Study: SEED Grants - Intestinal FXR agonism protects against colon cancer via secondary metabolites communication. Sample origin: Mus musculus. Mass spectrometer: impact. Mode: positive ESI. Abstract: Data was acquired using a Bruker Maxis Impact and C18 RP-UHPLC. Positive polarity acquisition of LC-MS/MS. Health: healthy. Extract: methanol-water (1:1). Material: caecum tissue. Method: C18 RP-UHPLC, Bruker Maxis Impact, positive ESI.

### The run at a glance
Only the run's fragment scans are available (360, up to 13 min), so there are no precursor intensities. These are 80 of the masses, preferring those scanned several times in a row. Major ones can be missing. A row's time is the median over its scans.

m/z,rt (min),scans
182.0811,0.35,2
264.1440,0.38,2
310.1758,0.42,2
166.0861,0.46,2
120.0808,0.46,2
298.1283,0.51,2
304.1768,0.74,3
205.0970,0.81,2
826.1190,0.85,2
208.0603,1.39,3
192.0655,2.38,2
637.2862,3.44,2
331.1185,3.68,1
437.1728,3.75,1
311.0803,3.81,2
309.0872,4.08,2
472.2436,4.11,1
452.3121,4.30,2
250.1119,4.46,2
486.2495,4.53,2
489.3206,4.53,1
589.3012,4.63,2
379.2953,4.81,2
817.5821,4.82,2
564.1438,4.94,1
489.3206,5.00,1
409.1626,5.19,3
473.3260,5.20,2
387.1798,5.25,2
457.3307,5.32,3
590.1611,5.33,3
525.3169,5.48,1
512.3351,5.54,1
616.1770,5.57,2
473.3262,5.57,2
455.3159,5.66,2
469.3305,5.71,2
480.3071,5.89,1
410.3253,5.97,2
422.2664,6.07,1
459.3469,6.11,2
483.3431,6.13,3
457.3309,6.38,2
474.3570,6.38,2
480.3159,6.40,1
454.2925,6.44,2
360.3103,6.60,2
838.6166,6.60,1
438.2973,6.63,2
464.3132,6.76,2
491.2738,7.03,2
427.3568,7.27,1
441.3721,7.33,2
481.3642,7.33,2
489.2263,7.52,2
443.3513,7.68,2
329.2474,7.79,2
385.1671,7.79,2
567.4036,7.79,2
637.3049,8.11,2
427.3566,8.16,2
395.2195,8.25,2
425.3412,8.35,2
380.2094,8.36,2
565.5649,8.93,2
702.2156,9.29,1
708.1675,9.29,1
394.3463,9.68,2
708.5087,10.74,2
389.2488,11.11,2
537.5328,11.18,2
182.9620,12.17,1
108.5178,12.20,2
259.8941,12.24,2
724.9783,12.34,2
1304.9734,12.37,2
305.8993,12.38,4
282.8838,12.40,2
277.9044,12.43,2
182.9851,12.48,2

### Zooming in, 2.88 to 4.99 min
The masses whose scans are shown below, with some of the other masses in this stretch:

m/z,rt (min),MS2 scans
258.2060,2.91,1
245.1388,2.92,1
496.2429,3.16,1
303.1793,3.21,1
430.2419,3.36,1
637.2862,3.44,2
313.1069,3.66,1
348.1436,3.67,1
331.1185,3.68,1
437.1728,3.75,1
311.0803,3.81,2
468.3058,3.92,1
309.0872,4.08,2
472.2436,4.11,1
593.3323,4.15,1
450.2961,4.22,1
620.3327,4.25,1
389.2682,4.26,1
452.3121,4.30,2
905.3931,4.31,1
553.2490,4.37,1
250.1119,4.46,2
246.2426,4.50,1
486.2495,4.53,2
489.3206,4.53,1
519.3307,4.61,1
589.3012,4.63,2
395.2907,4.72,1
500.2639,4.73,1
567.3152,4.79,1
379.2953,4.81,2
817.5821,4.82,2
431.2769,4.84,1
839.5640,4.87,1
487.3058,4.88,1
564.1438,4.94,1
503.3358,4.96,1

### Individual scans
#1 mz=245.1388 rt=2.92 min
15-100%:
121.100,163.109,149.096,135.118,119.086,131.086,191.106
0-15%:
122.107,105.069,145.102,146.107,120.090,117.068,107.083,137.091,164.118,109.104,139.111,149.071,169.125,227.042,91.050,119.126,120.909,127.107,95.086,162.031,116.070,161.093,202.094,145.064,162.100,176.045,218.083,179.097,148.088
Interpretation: Ion formula C12H21O5+; adduct and structure open. This ion alone may not settle the call. Estimated probability 0.93.
Peak assignments: 95.086 C7H11+; 105.069 C8H9+; 119.086 C9H11+; 121.100 C9H13+; 131.086 C10H11+; 135.118 C10H15+; 139.111 C9H15O+; 145.064 C10H9O+; 145.102 C11H13+; 149.096 C10H13O+; 191.106 C12H15O2+ (loss of 3 H2O)

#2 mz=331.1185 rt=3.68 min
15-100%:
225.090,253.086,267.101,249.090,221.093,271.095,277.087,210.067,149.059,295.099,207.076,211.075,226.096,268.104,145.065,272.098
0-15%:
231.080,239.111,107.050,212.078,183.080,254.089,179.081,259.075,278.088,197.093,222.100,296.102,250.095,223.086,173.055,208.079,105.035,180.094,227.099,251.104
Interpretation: C18H19O6+; most likely C18H18O6 as [M+H]+. No structure assigned. Estimated probability 0.96.
Peak assignments: 107.050 C7H7O+; 145.065 C10H9O+; 149.059 C9H9O2+; 183.080 C13H11O+; 210.067 C14H10O2+•; 211.075 C14H11O2+; 225.090 C15H13O2+; 231.080 C17H11O+; 249.090 C17H13O2+; 253.086 C16H13O3+ (loss of C2H6O3); 259.075 C18H11O2+; 267.101 C17H15O3+ (loss of CH2O2 + H2O); 271.095 C16H15O4+ (loss of C2H4O2); 277.087 C18H13O3+ (loss of 3 H2O)

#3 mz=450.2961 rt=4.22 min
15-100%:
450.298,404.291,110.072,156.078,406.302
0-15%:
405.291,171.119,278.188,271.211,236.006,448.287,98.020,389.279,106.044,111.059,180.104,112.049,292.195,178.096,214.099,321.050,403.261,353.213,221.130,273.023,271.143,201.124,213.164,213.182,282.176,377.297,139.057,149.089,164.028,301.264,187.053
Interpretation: Ion formula probably C24H40N3O5+. Estimated probability 0.62.
Peak assignments: 110.072 C5H8N3+; 201.124 C9H17N2O3+; 213.164 C16H21+; 278.188 C17H26O3+•; 301.264 C20H33N2+; 353.213 C23H29O3+; 389.279 C23H37N2O3+ (loss of CH3NO2); 404.291 C23H38N3O3+ (loss of CH2O2); 450.298 C24H40N3O5+ precursor

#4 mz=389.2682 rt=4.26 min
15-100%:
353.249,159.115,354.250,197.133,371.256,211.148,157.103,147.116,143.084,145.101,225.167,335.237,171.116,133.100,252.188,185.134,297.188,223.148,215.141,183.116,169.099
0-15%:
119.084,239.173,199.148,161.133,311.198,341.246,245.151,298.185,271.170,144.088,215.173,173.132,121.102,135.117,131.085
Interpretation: Ion formula C24H37O4+; adduct and structure open.

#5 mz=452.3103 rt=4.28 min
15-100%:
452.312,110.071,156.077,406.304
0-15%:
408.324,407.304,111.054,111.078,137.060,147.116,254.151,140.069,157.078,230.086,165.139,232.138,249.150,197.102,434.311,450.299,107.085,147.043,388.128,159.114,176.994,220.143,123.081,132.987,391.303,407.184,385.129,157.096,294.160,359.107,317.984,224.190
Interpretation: C24H42N3O5+; most likely C24H41N3O5 as [M+H]+. No structure assigned. Estimated probability 0.89. Likely class: Carboxylic acids and derivatives.
Ranked candidates for C24H41N3O5 [M+H]+: 0.12 O=C(O)CCCCCCCCCCCCCCCCC(=O)NC(Cc1cnc[nH]1)C(=O)O (in silico); 0.04 O=C(CCCCCCCC1OC1CCCCCCCCO)NC(Cc1cnc[nH]1)C(=O)O (in silico); 0.84 not listed
Peak assignments: 107.085 C8H11+; 110.071 C5H8N3+; 111.054 C5H7N2O+; 123.081 C8H11O+; 132.987 C2HN2O5+; 137.060 C8H9O2+; 147.043 C9H7O2+; 147.116 C11H15+; 156.077 C6H10N3O2+; 157.096 C7H13N2O2+; 165.139 C10H17N2+; 406.304 C23H40N3O3+ (loss of CH2O2); 452.312 C24H42N3O5+ precursor

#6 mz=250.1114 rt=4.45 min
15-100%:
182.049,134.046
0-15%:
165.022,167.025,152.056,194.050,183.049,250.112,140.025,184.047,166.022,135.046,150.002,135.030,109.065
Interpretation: Ion formula probably C11H16N5S+. A better scan would help confirm this. Estimated probability 0.70.
Ranked candidates for C11H15N5S [M+H]+: 0.26 N-(3-methylbut-2-enyl)-2-methylsulfanyl-7H-purin-6-amine, CSc1nc(NCC=C(C)C)c2[nH]cnc2n1; 0.74 not listed
Peak assignments: 134.046 C5H4N5+; 165.022 C6H5N4S+ (loss of C5H11N); 182.049 C6H8N5S+ (loss of C5H8); 250.112 C11H16N5S+ precursor

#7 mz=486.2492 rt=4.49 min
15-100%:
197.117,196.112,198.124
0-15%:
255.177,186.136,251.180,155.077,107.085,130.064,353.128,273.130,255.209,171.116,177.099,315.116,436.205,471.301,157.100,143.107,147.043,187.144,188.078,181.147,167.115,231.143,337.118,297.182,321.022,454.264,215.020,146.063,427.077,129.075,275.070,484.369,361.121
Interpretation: Fragments with one fitting formula: 171.116 C13H15+, 157.100 C12H13+, 143.107 C8H15O2+, 107.085 C8H11+. No formula scored well. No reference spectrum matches.

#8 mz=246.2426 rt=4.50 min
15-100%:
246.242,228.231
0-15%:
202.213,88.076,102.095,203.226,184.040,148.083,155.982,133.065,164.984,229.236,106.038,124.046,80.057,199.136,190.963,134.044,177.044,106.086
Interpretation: Ion formula C14H32NO2+; adduct and structure open.

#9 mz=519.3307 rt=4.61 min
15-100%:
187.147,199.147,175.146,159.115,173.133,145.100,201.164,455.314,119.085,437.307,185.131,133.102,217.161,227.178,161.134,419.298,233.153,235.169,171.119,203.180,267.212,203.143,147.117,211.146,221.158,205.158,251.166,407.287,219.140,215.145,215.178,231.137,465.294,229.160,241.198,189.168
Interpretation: C30H47O7+; most likely C30H46O7 as [M+H]+. No structure assigned.

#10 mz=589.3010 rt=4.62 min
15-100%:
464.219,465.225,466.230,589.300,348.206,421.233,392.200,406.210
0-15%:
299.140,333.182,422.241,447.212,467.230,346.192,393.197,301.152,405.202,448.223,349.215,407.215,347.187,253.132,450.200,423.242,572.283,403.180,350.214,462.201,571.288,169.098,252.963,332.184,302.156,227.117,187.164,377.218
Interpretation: C33H41N4O6+; most likely C33H40N4O6 as [M+H]+. No structure assigned. Estimated probability 0.86. Likely class: Tetrapyrroles and derivatives.
Ranked candidates for C33H40N4O6 [M+H]+: 0.13 CC=C1C(=CC2=NC(=Cc3[nH]c(CC4NC(=O)C(CC)=C4C)c(C)c3CCC(=O)O)C(CCC(=O)O)=C2C)NC(=O)C1C (in silico); 0.87 not listed
Peak assignments: 299.140 C17H19N2O3+; 333.182 C21H23N3O+•; 346.192 C22H24N3O+; 348.206 C22H26N3O+; 349.215 C24H29O2+; 392.200 C28H26NO+; 393.197 C27H25N2O+; 405.202 C21H29N2O6+; 406.210 C21H30N2O6+•; 421.233 C22H33N2O6+; 448.223 C26H30N3O4+; 589.300 C33H41N4O6+ precursor

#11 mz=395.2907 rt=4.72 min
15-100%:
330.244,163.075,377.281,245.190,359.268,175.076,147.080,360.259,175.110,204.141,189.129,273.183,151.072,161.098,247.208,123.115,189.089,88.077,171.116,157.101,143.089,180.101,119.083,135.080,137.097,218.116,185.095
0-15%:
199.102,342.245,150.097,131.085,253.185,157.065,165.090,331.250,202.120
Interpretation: Losses from the precursor: H2O to 377.281. Ranked ion formulas (unconfirmed): C22H39N2O4+ 0.63. The first would be C22H38N2O4 as [M+H]+. Under C22H39N2O4+: fragments: 377.281 C22H37N2O3+, 359.268 C22H35N2O2+, 330.244 C21H32NO2+, 245.190 C17H25O+, 185.095 C13H13O+, 171.116 C13H15+, 163.075 C10H11O2+, 157.101 C12H13+, 157.065 C11H9O+, 147.080 C10H11O+, 137.097 C9H13O+, 135.080 C9H11O+, 131.085 C10H11+. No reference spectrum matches.

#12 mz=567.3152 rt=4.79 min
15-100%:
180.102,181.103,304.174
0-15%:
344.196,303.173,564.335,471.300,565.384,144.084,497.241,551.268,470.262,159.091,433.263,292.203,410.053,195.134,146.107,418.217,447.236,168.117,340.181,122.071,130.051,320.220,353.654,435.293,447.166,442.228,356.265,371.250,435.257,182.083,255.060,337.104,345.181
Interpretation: Fragments with one fitting formula: 159.091 C10H11N2+, 122.071 C6H8N3+. No formula scored well. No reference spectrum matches.

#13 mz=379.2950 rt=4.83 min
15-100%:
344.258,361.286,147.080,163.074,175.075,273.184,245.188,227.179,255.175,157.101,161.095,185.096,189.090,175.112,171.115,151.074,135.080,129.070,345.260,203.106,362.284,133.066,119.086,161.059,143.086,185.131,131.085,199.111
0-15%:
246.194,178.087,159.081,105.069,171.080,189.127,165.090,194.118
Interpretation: Ion formula probably C22H39N2O3+. Estimated probability 0.54.
Peak assignments: 105.069 C8H9+; 119.086 C9H11+; 129.070 C10H9+; 131.085 C10H11+; 135.080 C9H11O+; 143.086 C11H11+; 147.080 C10H11O+; 157.101 C12H13+; 159.081 C11H11O+; 161.059 C10H9O2+; 161.095 C11H13O+; 171.080 C12H11O+; 175.075 C11H11O2+; 175.112 C12H15O+; 178.087 C10H12NO2+; 185.096 C13H13O+; 185.131 C14H17+; 189.127 C13H17O+; 194.118 C11H16NO2+; 199.111 C14H15O+; 203.106 C13H15O2+; 344.258 C22H34NO2+ (loss of H2O + NH3); 361.286 C22H37N2O2+ (loss of H2O)

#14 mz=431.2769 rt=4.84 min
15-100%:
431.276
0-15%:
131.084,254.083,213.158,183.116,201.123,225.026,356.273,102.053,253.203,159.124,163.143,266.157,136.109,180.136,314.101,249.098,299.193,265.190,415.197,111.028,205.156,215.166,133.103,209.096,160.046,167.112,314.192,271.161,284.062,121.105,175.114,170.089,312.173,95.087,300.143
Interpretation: Ion formula probably C26H39O5+. A better scan would help confirm this.

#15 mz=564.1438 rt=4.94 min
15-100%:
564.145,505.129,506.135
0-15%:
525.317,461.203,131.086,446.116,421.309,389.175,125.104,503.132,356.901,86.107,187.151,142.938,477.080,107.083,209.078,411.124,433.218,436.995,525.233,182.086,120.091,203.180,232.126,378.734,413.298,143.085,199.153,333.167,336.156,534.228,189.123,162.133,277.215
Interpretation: Fragments with one fitting formula: 143.085 C11H11+, 131.086 C10H11+. No formula scored well. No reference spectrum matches.

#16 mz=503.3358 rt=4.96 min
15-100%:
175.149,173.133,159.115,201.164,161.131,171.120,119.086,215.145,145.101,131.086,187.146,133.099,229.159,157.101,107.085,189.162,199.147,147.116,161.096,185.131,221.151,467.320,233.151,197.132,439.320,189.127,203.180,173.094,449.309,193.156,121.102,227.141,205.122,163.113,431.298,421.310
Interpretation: C30H47O6+; most likely C30H46O6 as [M+H]+. No structure assigned.

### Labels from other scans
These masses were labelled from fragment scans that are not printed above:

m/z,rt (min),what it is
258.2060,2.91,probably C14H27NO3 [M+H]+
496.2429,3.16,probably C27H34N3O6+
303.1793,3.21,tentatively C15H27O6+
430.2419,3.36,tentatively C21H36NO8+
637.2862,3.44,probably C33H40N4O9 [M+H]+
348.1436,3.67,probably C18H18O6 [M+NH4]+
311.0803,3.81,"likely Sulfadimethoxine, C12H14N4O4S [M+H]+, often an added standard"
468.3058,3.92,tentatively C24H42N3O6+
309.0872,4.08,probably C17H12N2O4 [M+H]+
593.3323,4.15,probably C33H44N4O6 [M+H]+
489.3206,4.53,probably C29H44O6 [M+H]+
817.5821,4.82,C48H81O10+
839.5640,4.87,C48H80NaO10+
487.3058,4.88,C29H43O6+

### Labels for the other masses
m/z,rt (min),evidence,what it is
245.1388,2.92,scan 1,probably C12H21O5+
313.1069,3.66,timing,probably [M+H-H2O]+ of the molecule that gives 331.1185 (C18H18O6)
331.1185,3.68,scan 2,probably C18H18O6 [M+H]+
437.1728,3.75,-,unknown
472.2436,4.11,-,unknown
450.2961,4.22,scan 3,tentatively C24H40N3O5+
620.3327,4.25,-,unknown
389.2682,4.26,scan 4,probably C24H37O4+
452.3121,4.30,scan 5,probably C24H41N3O5 [M+H]+
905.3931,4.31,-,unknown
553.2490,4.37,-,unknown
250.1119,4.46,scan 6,tentatively C11H16N5S+
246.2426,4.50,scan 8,probably C14H32NO2+
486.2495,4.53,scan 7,unknown
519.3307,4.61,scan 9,probably C30H46O7 [M+H]+
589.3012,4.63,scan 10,probably C33H40N4O6 [M+H]+
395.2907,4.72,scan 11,unknown
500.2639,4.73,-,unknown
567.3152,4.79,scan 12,unknown
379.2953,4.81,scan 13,tentatively C22H39N2O3+
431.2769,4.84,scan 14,tentatively C26H39O5+
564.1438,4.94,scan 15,unknown
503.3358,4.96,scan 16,probably C30H46O6 [M+H]+

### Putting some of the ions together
- At 3.68 min, 2 masses probably come from one molecule, C18H18O6: 331.1185 [M+H]+ and 313.1069 [M+H-H2O]+.